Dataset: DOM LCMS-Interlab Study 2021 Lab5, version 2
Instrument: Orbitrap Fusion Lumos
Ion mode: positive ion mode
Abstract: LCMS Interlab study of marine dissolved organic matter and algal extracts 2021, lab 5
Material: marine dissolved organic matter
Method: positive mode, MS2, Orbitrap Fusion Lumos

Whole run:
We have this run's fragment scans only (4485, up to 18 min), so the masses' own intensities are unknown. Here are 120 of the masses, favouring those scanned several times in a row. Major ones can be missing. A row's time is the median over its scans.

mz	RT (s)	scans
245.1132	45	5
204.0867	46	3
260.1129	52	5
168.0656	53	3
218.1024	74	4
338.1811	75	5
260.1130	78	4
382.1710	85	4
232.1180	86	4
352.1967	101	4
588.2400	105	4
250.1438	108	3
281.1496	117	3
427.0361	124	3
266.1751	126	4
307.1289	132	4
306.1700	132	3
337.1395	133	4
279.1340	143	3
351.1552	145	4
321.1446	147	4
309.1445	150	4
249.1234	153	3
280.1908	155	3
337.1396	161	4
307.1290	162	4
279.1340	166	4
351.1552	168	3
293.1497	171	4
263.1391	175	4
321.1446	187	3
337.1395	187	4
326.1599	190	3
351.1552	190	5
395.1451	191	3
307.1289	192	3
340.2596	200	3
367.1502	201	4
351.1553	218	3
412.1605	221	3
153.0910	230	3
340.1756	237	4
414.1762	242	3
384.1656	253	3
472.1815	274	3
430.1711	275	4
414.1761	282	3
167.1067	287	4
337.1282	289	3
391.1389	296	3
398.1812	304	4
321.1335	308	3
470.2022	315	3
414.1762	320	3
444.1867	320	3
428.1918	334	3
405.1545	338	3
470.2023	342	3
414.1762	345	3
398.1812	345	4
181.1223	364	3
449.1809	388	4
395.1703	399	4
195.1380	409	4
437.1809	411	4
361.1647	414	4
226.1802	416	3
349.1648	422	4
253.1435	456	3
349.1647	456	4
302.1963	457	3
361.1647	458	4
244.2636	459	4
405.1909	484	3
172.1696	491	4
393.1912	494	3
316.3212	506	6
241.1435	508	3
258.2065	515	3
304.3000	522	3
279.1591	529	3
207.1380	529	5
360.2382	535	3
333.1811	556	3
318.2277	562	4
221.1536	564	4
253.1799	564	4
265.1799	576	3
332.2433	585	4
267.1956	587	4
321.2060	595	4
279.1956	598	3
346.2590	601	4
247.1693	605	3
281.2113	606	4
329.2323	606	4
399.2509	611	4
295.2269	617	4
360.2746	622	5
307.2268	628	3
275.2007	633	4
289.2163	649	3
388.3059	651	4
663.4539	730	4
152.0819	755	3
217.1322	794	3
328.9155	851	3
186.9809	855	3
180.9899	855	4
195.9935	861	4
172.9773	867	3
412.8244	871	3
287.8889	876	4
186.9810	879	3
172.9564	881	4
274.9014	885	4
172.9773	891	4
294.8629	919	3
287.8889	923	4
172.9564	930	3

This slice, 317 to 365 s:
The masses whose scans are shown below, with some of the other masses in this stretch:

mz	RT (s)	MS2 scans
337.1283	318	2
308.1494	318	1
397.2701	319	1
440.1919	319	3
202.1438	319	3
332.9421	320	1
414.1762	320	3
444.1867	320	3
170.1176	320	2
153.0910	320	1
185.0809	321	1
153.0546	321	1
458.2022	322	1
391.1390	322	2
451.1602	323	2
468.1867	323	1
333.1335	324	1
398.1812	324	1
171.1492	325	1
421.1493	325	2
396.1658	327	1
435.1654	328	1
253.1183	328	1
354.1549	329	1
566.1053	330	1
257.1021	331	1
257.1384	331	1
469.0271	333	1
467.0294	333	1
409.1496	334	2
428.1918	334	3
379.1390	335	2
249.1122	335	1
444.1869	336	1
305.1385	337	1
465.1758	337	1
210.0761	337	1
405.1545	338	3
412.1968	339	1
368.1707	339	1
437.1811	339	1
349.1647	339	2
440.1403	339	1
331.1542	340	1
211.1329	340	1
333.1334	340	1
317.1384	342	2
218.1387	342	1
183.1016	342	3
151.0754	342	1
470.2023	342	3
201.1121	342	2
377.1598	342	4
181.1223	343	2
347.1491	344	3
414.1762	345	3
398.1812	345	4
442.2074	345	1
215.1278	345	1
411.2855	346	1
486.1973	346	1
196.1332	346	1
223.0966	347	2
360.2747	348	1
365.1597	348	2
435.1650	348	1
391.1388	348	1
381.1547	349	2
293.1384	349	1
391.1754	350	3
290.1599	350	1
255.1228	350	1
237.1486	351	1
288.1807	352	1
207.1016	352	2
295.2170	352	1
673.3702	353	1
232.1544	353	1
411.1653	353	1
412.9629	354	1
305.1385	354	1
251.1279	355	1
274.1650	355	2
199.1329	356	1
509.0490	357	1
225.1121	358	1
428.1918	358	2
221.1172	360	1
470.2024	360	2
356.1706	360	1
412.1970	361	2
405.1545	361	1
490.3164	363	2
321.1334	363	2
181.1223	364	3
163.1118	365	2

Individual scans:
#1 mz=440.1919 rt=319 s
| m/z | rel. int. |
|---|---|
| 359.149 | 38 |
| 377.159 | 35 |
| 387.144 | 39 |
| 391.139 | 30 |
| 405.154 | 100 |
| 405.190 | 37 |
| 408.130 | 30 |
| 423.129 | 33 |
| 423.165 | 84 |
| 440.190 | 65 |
Ion formula probably C21H30NO9+. This ion alone may not settle the call. (p = 0.81).
Peaks:
  359.149 C20H23O6+
  377.159 C20H25O7+ (loss of CH5NO2)
  387.144 C21H23O7+ (loss of 2 H2O + NH3)
  391.139 C20H23O8+
  405.154 C21H25O8+ (loss of H2O + NH3)
  423.165 C21H27O9+ (loss of NH3)
  440.190 C21H30NO9+ (precursor)

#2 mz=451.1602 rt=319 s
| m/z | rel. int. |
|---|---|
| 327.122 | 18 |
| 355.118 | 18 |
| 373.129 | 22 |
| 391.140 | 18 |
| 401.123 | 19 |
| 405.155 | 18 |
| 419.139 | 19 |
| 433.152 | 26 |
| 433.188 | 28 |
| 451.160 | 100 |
The ion is C22H27O10+. (p = 1.00).
Peaks:
  327.122 C19H19O5+
  355.118 C20H19O6+
  373.129 C20H21O7+ (loss of C2H6O3)
  401.123 C21H21O8+
  451.160 C22H27O10+ (precursor)

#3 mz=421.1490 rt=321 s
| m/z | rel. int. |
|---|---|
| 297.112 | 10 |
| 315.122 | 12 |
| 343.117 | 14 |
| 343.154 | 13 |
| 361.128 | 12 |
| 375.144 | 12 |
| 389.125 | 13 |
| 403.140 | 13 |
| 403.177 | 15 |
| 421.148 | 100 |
The ion is C21H25O9+. (p = 1.00).
Peaks:
  297.112 C18H17O4+
  315.122 C18H19O5+
  343.117 C19H19O6+ (loss of C2H6O3)
  343.154 C20H23O5+ (loss of CH2O4)
  361.128 C19H21O7+ (loss of C2H4O2)
  375.144 C20H23O7+ (loss of CH2O2)
  421.148 C21H25O9+ (precursor)

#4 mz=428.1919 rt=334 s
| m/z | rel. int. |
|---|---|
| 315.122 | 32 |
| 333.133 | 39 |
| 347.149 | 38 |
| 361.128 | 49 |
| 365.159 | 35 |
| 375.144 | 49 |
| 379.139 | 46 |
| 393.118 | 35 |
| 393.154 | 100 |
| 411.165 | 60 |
Ion C20H30NO9+, likely [M+NH4]+ of C20H26O9; structure open. (p = 0.95).
Peaks:
  315.122 C18H19O5+
  333.133 C18H21O6+
  347.149 C19H23O6+
  361.128 C19H21O7+
  365.159 C19H25O7+ (loss of CH5NO2)
  375.144 C20H23O7+ (loss of 2 H2O + NH3)
  379.139 C19H23O8+
  393.154 C20H25O8+ (loss of H2O + NH3)
  411.165 C20H27O9+ (loss of NH3)

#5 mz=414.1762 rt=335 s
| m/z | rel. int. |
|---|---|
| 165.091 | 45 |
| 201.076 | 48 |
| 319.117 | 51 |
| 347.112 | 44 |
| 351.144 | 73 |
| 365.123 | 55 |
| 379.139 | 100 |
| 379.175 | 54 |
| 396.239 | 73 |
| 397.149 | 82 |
The ion is C19H28NO9+. (p = 0.98).
Peaks:
  165.091 C10H13O2+
  201.076 C9H13O5+
  319.117 C17H19O6+
  347.112 C18H19O7+
  351.144 C18H23O7+ (loss of CH5NO2)
  365.123 C18H21O8+
  379.139 C19H23O8+ (loss of H2O + NH3)
  397.149 C19H25O9+ (loss of NH3)

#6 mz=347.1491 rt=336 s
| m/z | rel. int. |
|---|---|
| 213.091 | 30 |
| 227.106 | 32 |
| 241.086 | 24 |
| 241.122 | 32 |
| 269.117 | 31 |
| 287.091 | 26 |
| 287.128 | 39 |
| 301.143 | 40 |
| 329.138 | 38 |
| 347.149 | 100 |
The ion is C19H23O6+. (p = 1.00).
Peaks:
  213.091 C14H13O2+
  227.106 C15H15O2+
  241.086 C15H13O3+
  241.122 C16H17O2+
  269.117 C17H17O3+ (loss of C2H6O3)
  287.091 C16H15O5+ (loss of C3H8O)
  287.128 C17H19O4+ (loss of C2H4O2)
  301.143 C18H21O4+ (loss of CH2O2)
  329.138 C19H21O5+ (loss of H2O)
  347.149 C19H23O6+ (precursor)

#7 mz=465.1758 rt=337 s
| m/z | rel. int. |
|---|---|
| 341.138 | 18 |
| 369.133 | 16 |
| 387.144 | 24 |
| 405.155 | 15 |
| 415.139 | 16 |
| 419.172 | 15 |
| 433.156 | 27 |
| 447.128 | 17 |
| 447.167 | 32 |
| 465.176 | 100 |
Ion formula probably C23H29O10+. (p = 0.85).
Peaks:
  341.138 C20H21O5+
  369.133 C21H21O6+
  387.144 C21H23O7+ (loss of C2H6O3)
  415.139 C22H23O8+
  465.176 C23H29O10+ (precursor)

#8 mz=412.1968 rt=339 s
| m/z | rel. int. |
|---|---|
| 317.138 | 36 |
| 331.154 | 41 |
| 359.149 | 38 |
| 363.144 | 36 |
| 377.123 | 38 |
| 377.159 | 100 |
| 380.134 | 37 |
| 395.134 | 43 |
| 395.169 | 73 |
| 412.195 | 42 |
Ion C20H30NO8+, likely [M+NH4]+ of C20H26O8; structure open. (p = 0.92).
Peaks:
  317.138 C18H21O5+
  331.154 C19H23O5+
  359.149 C20H23O6+ (loss of 2 H2O + NH3)
  363.144 C19H23O7+
  377.159 C20H25O7+ (loss of H2O + NH3)
  395.169 C20H27O8+ (loss of NH3)
  412.195 C20H30NO8+ (precursor)

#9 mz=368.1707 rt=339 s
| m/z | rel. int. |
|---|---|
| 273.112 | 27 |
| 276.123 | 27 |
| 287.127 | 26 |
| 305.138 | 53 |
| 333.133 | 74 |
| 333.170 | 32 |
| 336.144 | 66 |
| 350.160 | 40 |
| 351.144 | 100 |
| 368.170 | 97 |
The ion is C18H26NO7+. (p = 1.00).
Peaks:
  273.112 C16H17O4+
  276.123 C15H18NO4+ (loss of C3H8O3)
  287.127 C17H19O4+
  305.138 C17H21O5+ (loss of CH5NO2)
  333.133 C18H21O6+ (loss of H2O + NH3)
  336.144 C17H22NO6+ (loss of CH4O)
  351.144 C18H23O7+ (loss of NH3)
  368.170 C18H26NO7+ (precursor)

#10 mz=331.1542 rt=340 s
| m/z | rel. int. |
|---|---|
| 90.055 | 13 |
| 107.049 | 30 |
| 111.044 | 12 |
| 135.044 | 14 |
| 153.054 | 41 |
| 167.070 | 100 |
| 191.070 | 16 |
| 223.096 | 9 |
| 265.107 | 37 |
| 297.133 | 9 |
The ion is C19H23O5+. (p = 0.99).
Peaks:
  107.049 C7H7O+
  111.044 C6H7O2+
  135.044 C8H7O2+
  153.054 C8H9O3+
  167.070 C9H11O3+
  191.070 C11H11O3+
  223.096 C12H15O4+
  265.107 C14H17O5+ (loss of C5H6)

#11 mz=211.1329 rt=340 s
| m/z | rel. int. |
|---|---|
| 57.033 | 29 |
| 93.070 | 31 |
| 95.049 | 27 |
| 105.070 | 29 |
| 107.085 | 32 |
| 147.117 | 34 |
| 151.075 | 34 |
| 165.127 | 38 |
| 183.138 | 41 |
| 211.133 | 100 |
Ion C12H19O3+, likely [M+H]+ of C12H18O3; structure open. (p = 0.78).
Peaks:
  57.033 C3H5O+
  93.070 C7H9+
  95.049 C6H7O+
  105.070 C8H9+
  107.085 C8H11+
  147.117 C11H15+ (loss of CH2O2 + H2O)
  151.075 C9H11O2+ (loss of C3H8O)
  165.127 C11H17O+ (loss of CH2O2)
  183.138 C11H19O2+ (loss of CO)
  211.133 C12H19O3+ (precursor)

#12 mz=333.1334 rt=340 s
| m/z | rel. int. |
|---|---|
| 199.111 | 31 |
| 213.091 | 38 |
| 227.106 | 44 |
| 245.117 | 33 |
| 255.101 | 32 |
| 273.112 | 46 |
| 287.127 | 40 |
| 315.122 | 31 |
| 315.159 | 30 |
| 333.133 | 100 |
The ion is C18H21O6+. (p = 0.99).
Peaks:
  199.111 C14H15O+
  213.091 C14H13O2+
  227.106 C15H15O2+
  245.117 C15H17O3+ (loss of C3H4O3)
  255.101 C16H15O3+ (loss of C2H6O3)
  273.112 C16H17O4+ (loss of C2H4O2)
  287.127 C17H19O4+ (loss of CH2O2)
  315.122 C18H19O5+ (loss of H2O)
  333.133 C18H21O6+ (precursor)

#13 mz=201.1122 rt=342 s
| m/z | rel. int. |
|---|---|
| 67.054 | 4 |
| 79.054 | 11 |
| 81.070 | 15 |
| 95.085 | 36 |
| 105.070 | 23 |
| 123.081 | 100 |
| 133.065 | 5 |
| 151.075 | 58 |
The ion is C10H17O4+. (p = 1.00).
Peaks:
  67.054 C5H7+
  79.054 C6H7+
  81.070 C6H9+
  95.085 C7H11+
  105.070 C8H9+
  123.081 C8H11O+ (loss of C2H6O3)
  133.065 C9H9O+
  151.075 C9H11O2+

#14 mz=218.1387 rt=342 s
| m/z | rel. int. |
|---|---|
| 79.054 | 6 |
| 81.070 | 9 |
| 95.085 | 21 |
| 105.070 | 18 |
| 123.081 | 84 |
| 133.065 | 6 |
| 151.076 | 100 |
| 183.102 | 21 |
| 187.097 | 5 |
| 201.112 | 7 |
The ion is C10H20NO4+. (p = 1.00).
Peaks:
  79.054 C6H7+
  81.070 C6H9+
  95.085 C7H11+
  105.070 C8H9+
  123.081 C8H11O+
  133.065 C9H9O+
  151.076 C9H11O2+
  183.102 C10H15O3+ (loss of H2O + NH3)
  187.097 C9H15O4+ (loss of CH5N)
  201.112 C10H17O4+ (loss of NH3)

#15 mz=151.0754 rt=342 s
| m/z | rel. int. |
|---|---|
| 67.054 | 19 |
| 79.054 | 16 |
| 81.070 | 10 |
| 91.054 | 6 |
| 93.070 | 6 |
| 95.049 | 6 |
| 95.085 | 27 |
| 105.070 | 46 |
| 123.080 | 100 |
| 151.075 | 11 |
The ion is C9H11O2+. (p = 1.00).
Peaks:
  67.054 C5H7+ (loss of C4H4O2)
  79.054 C6H7+ (loss of C3H4O2)
  81.070 C6H9+ (loss of C3H2O2)
  91.054 C7H7+ (loss of C2H4O2)
  93.070 C7H9+ (loss of C2H2O2)
  95.049 C6H7O+ (loss of C3H4O)
  95.085 C7H11+ (loss of C2O2)
  105.070 C8H9+ (loss of CH2O2)
  123.080 C8H11O+ (loss of CO)
  151.075 C9H11O2+ (precursor)

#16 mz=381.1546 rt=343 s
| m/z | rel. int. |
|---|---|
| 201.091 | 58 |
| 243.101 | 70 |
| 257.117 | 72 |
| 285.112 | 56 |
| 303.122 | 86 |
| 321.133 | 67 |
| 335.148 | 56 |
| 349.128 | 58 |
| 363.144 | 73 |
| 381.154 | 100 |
The ion is C19H25O8+. (p = 1.00).
Peaks:
  201.091 C13H13O2+
  243.101 C15H15O3+
  257.117 C16H17O3+
  285.112 C17H17O4+
  303.122 C17H19O5+ (loss of C2H6O3)
  321.133 C17H21O6+ (loss of C2H4O2)
  335.148 C18H23O6+ (loss of CH2O2)
  349.128 C18H21O7+ (loss of CH4O)
  363.144 C19H23O7+ (loss of H2O)
  381.154 C19H25O8+ (precursor)

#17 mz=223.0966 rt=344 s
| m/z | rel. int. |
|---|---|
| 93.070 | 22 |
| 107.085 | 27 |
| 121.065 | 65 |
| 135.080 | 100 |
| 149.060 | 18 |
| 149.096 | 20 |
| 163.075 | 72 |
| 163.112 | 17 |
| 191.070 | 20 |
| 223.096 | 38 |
The ion is C12H15O4+. (p = 1.00).
Peaks:
  93.070 C7H9+
  107.085 C8H11+
  121.065 C8H9O+
  135.080 C9H11O+ (loss of C3H4O3)
  149.060 C9H9O2+ (loss of C3H6O2)
  149.096 C10H13O+ (loss of C2H2O3)
  163.075 C10H11O2+ (loss of C2H4O2)
  191.070 C11H11O3+ (loss of CH4O)
  223.096 C12H15O4+ (precursor)

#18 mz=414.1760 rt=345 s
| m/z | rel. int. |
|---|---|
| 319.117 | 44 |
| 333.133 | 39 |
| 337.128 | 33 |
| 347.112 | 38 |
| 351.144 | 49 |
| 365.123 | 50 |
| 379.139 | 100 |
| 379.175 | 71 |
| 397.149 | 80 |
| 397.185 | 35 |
The ion is C19H28NO9+. (p = 1.00).
Peaks:
  319.117 C17H19O6+
  333.133 C18H21O6+
  337.128 C17H21O7+ (loss of C2H7NO2)
  347.112 C18H19O7+
  351.144 C18H23O7+ (loss of CH5NO2)
  365.123 C18H21O8+
  379.139 C19H23O8+ (loss of H2O + NH3)
  397.149 C19H25O9+ (loss of NH3)

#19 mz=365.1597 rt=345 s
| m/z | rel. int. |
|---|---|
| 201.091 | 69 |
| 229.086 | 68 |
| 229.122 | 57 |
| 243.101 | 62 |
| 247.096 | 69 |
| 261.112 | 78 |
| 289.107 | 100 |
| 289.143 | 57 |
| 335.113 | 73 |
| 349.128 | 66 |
Ion C19H25O7+, likely [M+H]+ of C19H24O7; structure open. (p = 0.85).
Peaks:
  201.091 C13H13O2+
  229.086 C14H13O3+
  229.122 C15H17O2+
  243.101 C15H15O3+
  247.096 C14H15O4+
  261.112 C15H17O4+
  289.107 C16H17O5+ (loss of C3H8O2)
  289.143 C17H21O4+ (loss of C2H4O3)
  335.113 C17H19O7+ (loss of C2H6)
  349.128 C18H21O7+ (loss of CH4)

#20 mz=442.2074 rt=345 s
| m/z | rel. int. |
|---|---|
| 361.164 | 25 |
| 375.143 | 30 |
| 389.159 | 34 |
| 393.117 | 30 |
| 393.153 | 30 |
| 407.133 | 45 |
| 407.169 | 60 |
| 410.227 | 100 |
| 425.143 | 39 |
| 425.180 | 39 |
Ion C21H32NO9+, likely [M+NH4]+ of C21H28O9; structure open. (p = 0.97).
Peaks:
  361.164 C20H25O6+
  375.143 C20H23O7+
  389.159 C21H25O7+ (loss of 2 H2O + NH3)
  393.153 C20H25O8+
  407.169 C21H27O8+ (loss of H2O + NH3)
  425.180 C21H29O9+ (loss of NH3)

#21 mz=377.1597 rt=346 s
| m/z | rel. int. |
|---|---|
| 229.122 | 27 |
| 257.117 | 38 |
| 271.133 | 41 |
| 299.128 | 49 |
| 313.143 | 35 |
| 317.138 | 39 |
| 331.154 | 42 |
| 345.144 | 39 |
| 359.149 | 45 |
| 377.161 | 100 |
The ion is C20H25O7+. (p = 1.00).
Peaks:
  229.122 C15H17O2+
  257.117 C16H17O3+
  271.133 C17H19O3+
  299.128 C18H19O4+ (loss of C2H6O3)
  313.143 C19H21O4+ (loss of CH2O2 + H2O)
  317.138 C18H21O5+ (loss of C2H4O2)
  331.154 C19H23O5+ (loss of CH2O2)
  359.149 C20H23O6+ (loss of H2O)
  377.161 C20H25O7+ (precursor)

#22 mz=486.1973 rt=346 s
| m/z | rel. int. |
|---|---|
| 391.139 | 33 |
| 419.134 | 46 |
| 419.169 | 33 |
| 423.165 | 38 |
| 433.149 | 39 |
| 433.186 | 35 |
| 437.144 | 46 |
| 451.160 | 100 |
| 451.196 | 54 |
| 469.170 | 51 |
Ion C22H32NO11+, likely [M+NH4]+ of C22H28O11; structure open. (p = 0.97).
Peaks:
  391.139 C20H23O8+
  419.134 C21H23O9+
  423.165 C21H27O9+ (loss of CH5NO2)
  433.149 C22H25O9+ (loss of 2 H2O + NH3)
  437.144 C21H25O10+
  451.160 C22H27O10+ (loss of H2O + NH3)
  469.170 C22H29O11+ (loss of NH3)

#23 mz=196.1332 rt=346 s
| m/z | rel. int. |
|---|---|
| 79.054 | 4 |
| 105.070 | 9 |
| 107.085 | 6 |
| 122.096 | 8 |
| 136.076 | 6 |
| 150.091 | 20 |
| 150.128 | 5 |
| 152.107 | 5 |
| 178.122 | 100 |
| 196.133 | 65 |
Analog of 2-(4-Hydroxy-3-morpholinyl)-2-cyclohexen-1-one (O=C1CCC=CC1C1COCCN1O); mass difference -1.9793, +CH2 -O. Likely C11H17NO2, observed as [M+H]+. The link is tentative.
Peaks:
  79.054 C6H7+
  105.070 C8H9+ (loss of C3H9NO2)
  107.085 C8H11+ (loss of C3H7NO2)
  122.096 C8H12N+ (loss of C3H6O2)
  150.091 C9H12NO+ (loss of C2H6O)
  150.128 C10H16N+ (loss of CH2O2)
  152.107 C9H14NO+ (loss of C2H4O)
  178.122 C11H16NO+ (loss of H2O)
  196.133 C11H18NO2+ (precursor)

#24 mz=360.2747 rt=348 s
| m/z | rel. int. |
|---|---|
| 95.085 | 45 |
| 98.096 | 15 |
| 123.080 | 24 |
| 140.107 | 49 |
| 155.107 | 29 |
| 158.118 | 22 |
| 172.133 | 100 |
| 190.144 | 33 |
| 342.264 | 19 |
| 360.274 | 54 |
Ion C19H38NO5+, likely [M+H]+ of C19H37NO5; structure open. (p = 0.97).
Peaks:
  95.085 C7H11+
  98.096 C6H12N+
  123.080 C8H11O+
  140.107 C8H14NO+
  155.107 C9H15O2+
  158.118 C8H16NO2+
  172.133 C9H18NO2+
  190.144 C9H20NO3+
  342.264 C19H36NO4+ (loss of H2O)
  360.274 C19H38NO5+ (precursor)

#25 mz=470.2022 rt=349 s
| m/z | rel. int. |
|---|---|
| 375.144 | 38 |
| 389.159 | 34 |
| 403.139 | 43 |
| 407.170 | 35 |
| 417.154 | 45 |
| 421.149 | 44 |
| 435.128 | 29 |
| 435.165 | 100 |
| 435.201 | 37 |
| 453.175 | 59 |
The ion is C22H32NO10+. (p = 0.99).
Peaks:
  375.144 C20H23O7+
  389.159 C21H25O7+
  403.139 C21H23O8+
  407.170 C21H27O8+ (loss of CH5NO2)
  417.154 C22H25O8+ (loss of 2 H2O + NH3)
  421.149 C21H25O9+
  435.165 C22H27O9+ (loss of H2O + NH3)
  453.175 C22H29O10+ (loss of NH3)

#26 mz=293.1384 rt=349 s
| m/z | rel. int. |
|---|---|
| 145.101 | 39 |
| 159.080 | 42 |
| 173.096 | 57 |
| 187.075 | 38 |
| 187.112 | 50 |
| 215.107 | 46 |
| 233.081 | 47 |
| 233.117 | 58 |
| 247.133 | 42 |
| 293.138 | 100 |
The ion is C16H21O5+. (p = 1.00).
Peaks:
  145.101 C11H13+
  159.080 C11H11O+
  173.096 C12H13O+
  187.075 C12H11O2+
  187.112 C13H15O+
  215.107 C14H15O2+ (loss of C2H6O3)
  233.081 C13H13O4+ (loss of C3H8O)
  233.117 C14H17O3+ (loss of C2H4O2)
  247.133 C15H19O3+ (loss of CH2O2)
  293.138 C16H21O5+ (precursor)

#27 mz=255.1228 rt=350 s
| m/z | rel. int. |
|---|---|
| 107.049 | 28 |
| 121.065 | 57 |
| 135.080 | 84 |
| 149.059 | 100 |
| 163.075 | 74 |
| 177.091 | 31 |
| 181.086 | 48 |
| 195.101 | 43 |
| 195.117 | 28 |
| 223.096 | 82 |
Ion C13H19O5+, likely [M+H]+ of C13H18O5; structure open. (p = 0.85).
Peaks:
  107.049 C7H7O+
  121.065 C8H9O+
  135.080 C9H11O+
  149.059 C9H9O2+
  163.075 C10H11O2+ (loss of C3H8O3)
  177.091 C11H13O2+ (loss of C2H6O3)
  181.086 C10H13O3+ (loss of C3H6O2)
  195.101 C11H15O3+ (loss of C2H4O2)
  223.096 C12H15O4+ (loss of CH4O)

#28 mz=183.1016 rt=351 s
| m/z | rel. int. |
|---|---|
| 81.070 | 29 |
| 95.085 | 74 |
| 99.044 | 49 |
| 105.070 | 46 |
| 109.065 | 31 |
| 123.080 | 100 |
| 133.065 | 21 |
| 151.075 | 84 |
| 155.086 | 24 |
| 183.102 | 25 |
The ion is C10H15O3+. (p = 0.98).
Peaks:
  81.070 C6H9+
  95.085 C7H11+ (loss of C3H4O3)
  99.044 C5H7O2+ (loss of C5H8O)
  105.070 C8H9+ (loss of C2H6O3)
  109.065 C7H9O+ (loss of C3H6O2)
  123.080 C8H11O+ (loss of C2H4O2)
  133.065 C9H9O+
  151.075 C9H11O2+ (loss of CH4O)
  183.102 C10H15O3+ (precursor)

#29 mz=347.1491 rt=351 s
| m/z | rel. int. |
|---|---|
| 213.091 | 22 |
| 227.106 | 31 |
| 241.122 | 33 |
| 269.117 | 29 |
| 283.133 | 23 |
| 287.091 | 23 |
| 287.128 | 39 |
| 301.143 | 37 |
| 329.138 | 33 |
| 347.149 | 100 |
The ion is C19H23O6+. (p = 1.00).
Peaks:
  213.091 C14H13O2+
  227.106 C15H15O2+
  241.122 C16H17O2+
  269.117 C17H17O3+ (loss of C2H6O3)
  283.133 C18H19O3+ (loss of CH2O2 + H2O)
  287.091 C16H15O5+ (loss of C3H8O)
  287.128 C17H19O4+ (loss of C2H4O2)
  301.143 C18H21O4+ (loss of CH2O2)
  329.138 C19H21O5+ (loss of H2O)
  347.149 C19H23O6+ (precursor)

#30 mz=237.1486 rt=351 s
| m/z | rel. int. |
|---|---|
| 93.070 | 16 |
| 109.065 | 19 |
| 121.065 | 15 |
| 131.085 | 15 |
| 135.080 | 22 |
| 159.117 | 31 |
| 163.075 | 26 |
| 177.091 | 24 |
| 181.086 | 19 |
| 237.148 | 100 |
The ion is C14H21O3+. (p = 1.00).
Peaks:
  93.070 C7H9+
  109.065 C7H9O+
  121.065 C8H9O+
  131.085 C10H11+
  135.080 C9H11O+
  159.117 C12H15+ (loss of C2H6O3)
  163.075 C10H11O2+ (loss of C4H10O)
  177.091 C11H13O2+ (loss of C3H8O)
  181.086 C10H13O3+ (loss of C4H8)
  237.148 C14H21O3+ (precursor)

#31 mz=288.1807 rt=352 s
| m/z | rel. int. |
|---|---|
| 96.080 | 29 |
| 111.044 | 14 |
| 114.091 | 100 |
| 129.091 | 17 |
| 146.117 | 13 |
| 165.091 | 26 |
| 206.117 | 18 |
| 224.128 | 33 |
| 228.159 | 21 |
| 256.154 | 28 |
Ion C14H26NO5+, likely [M+H]+ of C14H25NO5; structure open. (p = 0.96). Likely class: Fatty Acyls.
Peaks:
  96.080 C6H10N+
  111.044 C6H7O2+
  114.091 C6H12NO+
  129.091 C7H13O2+
  146.117 C7H16NO2+
  206.117 C12H16NO2+
  224.128 C12H18NO3+
  228.159 C12H22NO3+ (loss of C2H4O2)
  256.154 C13H22NO4+ (loss of CH4O)
Chance of each structure for C14H25NO5 [M+H]+:
  COC(=O)CCCCCNC(=O)CCCCCC(=O)O (in silico) (0.10)
  COC(=O)CCCCCNC(=O)CCCCC(=O)OC (in silico) (0.05)
  something else (0.85)

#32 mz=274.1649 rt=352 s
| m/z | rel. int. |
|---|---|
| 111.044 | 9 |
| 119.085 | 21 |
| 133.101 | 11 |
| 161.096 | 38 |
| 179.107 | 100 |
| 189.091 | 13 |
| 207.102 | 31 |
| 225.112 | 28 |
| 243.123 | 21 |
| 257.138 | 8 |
The ion is C13H24NO5+. (p = 1.00).
Peaks:
  111.044 C6H7O2+
  119.085 C9H11+
  133.101 C10H13+
  161.096 C11H13O+
  179.107 C11H15O2+
  189.091 C12H13O2+
  207.102 C12H15O3+
  225.112 C12H17O4+
  243.123 C12H19O5+ (loss of CH5N)
  257.138 C13H21O5+ (loss of NH3)

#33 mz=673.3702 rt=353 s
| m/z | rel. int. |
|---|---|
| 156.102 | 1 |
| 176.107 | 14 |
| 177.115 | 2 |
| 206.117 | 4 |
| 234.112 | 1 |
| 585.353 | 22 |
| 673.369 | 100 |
Tentative formulas, best first: C36H53N2O10+ 0.42.

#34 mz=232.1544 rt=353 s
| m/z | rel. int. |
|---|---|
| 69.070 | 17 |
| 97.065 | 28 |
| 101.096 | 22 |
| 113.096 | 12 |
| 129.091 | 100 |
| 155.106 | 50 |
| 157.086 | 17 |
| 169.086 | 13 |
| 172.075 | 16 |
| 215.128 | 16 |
Ion C11H22NO4+, likely [M+NH4]+ of C11H18O4; structure open. (p = 0.93).
Peaks:
  69.070 C5H9+
  97.065 C6H9O+
  101.096 C6H13O+
  113.096 C7H13O+
  129.091 C7H13O2+
  155.106 C9H15O2+ (loss of C2H7NO2)
  157.086 C8H13O3+ (loss of C3H9NO)
  169.086 C9H13O3+
  215.128 C11H19O4+ (loss of NH3)

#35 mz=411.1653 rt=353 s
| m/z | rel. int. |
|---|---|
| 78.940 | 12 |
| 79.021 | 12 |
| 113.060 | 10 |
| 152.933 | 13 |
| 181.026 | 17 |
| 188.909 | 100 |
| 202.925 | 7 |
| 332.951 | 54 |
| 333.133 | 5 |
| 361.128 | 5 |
Ion C20H27O9+, likely [M+H]+ of C20H26O9; structure open. Some main peaks are unassigned, so the spectrum may be mixed.

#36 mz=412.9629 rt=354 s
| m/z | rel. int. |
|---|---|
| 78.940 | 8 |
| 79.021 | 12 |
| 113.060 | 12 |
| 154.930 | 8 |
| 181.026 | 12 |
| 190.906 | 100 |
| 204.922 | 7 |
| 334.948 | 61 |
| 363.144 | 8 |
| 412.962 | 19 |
Reads as inorganic or metal-containing ion. This scan alone may not settle the call. (p = 0.78)

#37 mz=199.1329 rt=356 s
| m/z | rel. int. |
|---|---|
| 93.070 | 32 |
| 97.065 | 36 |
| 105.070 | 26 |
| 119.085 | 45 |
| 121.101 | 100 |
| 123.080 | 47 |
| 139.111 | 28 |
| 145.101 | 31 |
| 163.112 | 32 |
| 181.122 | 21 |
Ion C11H19O3+, likely [M+H]+ of C11H18O3; structure open. (p = 0.88).
Peaks:
  93.070 C7H9+
  97.065 C6H9O+
  105.070 C8H9+
  119.085 C9H11+
  121.101 C9H13+ (loss of C2H6O3)
  123.080 C8H11O+ (loss of C3H8O2)
  139.111 C9H15O+ (loss of C2H4O2)
  145.101 C11H13+ (loss of 3 H2O)
  163.112 C11H15O+ (loss of 2 H2O)
  181.122 C11H17O2+ (loss of H2O)

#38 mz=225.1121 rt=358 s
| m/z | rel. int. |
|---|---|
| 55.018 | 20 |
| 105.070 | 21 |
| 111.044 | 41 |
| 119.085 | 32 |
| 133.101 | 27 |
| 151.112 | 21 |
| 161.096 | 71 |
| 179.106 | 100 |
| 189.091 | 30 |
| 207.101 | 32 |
The ion is C12H17O4+. (p = 1.00).
Peaks:
  55.018 C3H3O+
  105.070 C8H9+
  111.044 C6H7O2+
  119.085 C9H11+
  133.101 C10H13+ (loss of C2H4O4)
  151.112 C10H15O+ (loss of C2H2O3)
  161.096 C11H13O+ (loss of CH2O2 + H2O)
  179.106 C11H15O2+ (loss of CH2O2)
  189.091 C12H13O2+ (loss of 2 H2O)
  207.101 C12H15O3+ (loss of H2O)

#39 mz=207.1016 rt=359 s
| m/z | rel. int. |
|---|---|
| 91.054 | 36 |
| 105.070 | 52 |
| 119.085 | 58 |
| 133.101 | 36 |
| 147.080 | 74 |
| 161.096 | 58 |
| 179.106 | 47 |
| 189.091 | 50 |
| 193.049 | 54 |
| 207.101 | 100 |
The ion is C12H15O3+. (p = 1.00).
Peaks:
  91.054 C7H7+
  105.070 C8H9+
  119.085 C9H11+ (loss of C3H4O3)
  133.101 C10H13+ (loss of C2H2O3)
  147.080 C10H11O+ (loss of C2H4O2)
  161.096 C11H13O+ (loss of CH2O2)
  179.106 C11H15O2+ (loss of CO)
  189.091 C12H13O2+ (loss of H2O)
  207.101 C12H15O3+ (precursor)

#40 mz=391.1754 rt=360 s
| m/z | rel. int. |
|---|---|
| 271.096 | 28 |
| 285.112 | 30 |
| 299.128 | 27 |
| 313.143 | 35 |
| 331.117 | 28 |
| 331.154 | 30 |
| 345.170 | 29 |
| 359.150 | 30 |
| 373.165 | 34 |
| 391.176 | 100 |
The ion is C21H27O7+. (p = 0.95).
Peaks:
  271.096 C16H15O4+
  285.112 C17H17O4+
  299.128 C18H19O4+ (loss of C3H8O3)
  313.143 C19H21O4+ (loss of C2H6O3)
  331.117 C18H19O6+ (loss of C3H8O)
  331.154 C19H23O5+ (loss of C2H4O2)
  345.170 C20H25O5+ (loss of CH2O2)
  373.165 C21H25O6+ (loss of H2O)
  391.176 C21H27O7+ (precursor)

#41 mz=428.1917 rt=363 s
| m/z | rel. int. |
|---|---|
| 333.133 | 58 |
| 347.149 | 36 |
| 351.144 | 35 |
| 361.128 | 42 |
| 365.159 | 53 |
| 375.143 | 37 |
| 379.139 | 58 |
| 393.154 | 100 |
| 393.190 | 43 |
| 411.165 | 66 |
Comes out with scan 35, and the two masses fit one molecule, C20H26O9, as [M+H]+ there and [M+NH4]+ here. So this ion is probably C20H30NO9+.
Peaks:
  333.133 C18H21O6+
  347.149 C19H23O6+
  351.144 C18H23O7+ (loss of C2H7NO2)
  361.128 C19H21O7+
  365.159 C19H25O7+ (loss of CH5NO2)
  375.143 C20H23O7+ (loss of 2 H2O + NH3)
  379.139 C19H23O8+
  393.154 C20H25O8+ (loss of H2O + NH3)
  411.165 C20H27O9+ (loss of NH3)

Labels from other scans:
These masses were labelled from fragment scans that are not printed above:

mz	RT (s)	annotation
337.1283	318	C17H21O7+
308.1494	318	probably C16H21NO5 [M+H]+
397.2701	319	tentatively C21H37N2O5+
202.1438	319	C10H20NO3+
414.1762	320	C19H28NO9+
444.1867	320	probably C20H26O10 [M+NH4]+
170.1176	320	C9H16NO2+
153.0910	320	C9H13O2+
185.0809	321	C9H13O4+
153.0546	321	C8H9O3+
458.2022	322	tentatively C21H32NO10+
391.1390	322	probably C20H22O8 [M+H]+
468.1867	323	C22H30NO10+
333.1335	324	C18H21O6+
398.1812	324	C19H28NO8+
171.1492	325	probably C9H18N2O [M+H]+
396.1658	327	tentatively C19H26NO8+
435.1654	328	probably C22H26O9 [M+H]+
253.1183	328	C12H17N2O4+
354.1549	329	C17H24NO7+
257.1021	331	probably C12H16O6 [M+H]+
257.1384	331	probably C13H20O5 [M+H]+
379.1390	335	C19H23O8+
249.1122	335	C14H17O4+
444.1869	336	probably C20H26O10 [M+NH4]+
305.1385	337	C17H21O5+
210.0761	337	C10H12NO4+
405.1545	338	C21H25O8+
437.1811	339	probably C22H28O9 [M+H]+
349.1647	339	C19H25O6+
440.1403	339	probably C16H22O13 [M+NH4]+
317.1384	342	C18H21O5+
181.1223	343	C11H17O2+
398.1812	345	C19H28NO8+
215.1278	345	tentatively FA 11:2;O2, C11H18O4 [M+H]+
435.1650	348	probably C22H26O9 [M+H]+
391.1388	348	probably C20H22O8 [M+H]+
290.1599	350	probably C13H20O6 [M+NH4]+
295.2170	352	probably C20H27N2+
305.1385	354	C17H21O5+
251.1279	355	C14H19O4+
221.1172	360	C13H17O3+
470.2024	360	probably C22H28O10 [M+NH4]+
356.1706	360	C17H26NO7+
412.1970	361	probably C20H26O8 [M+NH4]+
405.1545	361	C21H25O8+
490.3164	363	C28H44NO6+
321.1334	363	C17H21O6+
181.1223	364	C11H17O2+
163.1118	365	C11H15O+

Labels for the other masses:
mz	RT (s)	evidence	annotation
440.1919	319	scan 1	tentatively C21H30NO9+
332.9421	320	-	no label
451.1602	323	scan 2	C22H27O10+
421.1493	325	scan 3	C21H25O9+
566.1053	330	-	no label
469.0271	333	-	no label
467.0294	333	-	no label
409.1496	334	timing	probably [M+H-H2O]+ of the molecule that gives 444.1869 (C20H26O10)
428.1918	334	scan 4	probably C20H26O9 [M+NH4]+
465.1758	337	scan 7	tentatively C23H29O10+
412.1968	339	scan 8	probably C20H26O8 [M+NH4]+
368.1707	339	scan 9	C18H26NO7+
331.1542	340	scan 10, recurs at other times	C19H23O5+ (perhaps background, or a peak's tail)
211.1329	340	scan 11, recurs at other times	probably C12H18O3 [M+H]+ (perhaps background, or a peak's tail)
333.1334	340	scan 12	C18H21O6+
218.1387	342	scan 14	C10H20NO4+
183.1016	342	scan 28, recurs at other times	C10H15O3+ (perhaps background, or a peak's tail)
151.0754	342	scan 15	C9H11O2+
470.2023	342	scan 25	C22H32NO10+
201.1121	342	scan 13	C10H17O4+
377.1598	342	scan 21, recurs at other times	C20H25O7+ (perhaps background, or a peak's tail)
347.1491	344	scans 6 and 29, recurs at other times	C19H23O6+ (perhaps background, or a peak's tail)
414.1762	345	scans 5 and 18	C19H28NO9+
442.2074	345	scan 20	probably C21H28O9 [M+NH4]+
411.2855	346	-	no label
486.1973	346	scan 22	probably C22H28O11 [M+NH4]+
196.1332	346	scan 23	probably C11H17NO2 [M+H]+
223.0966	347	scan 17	C12H15O4+
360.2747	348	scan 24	probably C19H37NO5 [M+H]+
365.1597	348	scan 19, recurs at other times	probably C19H24O7 [M+H]+ (perhaps background, or a peak's tail)
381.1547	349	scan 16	C19H25O8+
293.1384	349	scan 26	C16H21O5+
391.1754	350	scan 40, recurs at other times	C21H27O7+ (perhaps background, or a peak's tail)
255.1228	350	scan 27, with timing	probably [M+H-H2O]+ of the molecule that gives 290.1599 (C13H20O6)
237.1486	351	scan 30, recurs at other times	C14H21O3+ (perhaps background, or a peak's tail)
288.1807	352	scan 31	probably C14H25NO5 [M+H]+
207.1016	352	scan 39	C12H15O3+
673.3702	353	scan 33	no label
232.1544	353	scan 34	probably C11H18O4 [M+NH4]+
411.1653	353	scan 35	probably C20H26O9 [M+H]+ (the spectrum may be mixed)
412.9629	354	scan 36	probably an inorganic or metal-containing ion
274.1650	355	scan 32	C13H24NO5+
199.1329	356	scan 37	probably C11H18O3 [M+H]+
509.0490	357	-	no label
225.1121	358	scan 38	C12H17O4+
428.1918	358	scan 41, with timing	probably [M+NH4]+ of the molecule that gives 411.1653 (C20H26O9)

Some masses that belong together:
- At 336 s, 2 masses probably come from one molecule, C20H26O10: 444.1869 [M+NH4]+ and 409.1496 [M+H-H2O]+.
- At 350 s, 2 masses probably come from one molecule, C13H20O6: 290.1599 [M+NH4]+ and 255.1228 [M+H-H2O]+.
- At 353 s, 2 masses probably come from one molecule, C20H26O9: 411.1653 [M+H]+ and 428.1918 [M+NH4]+.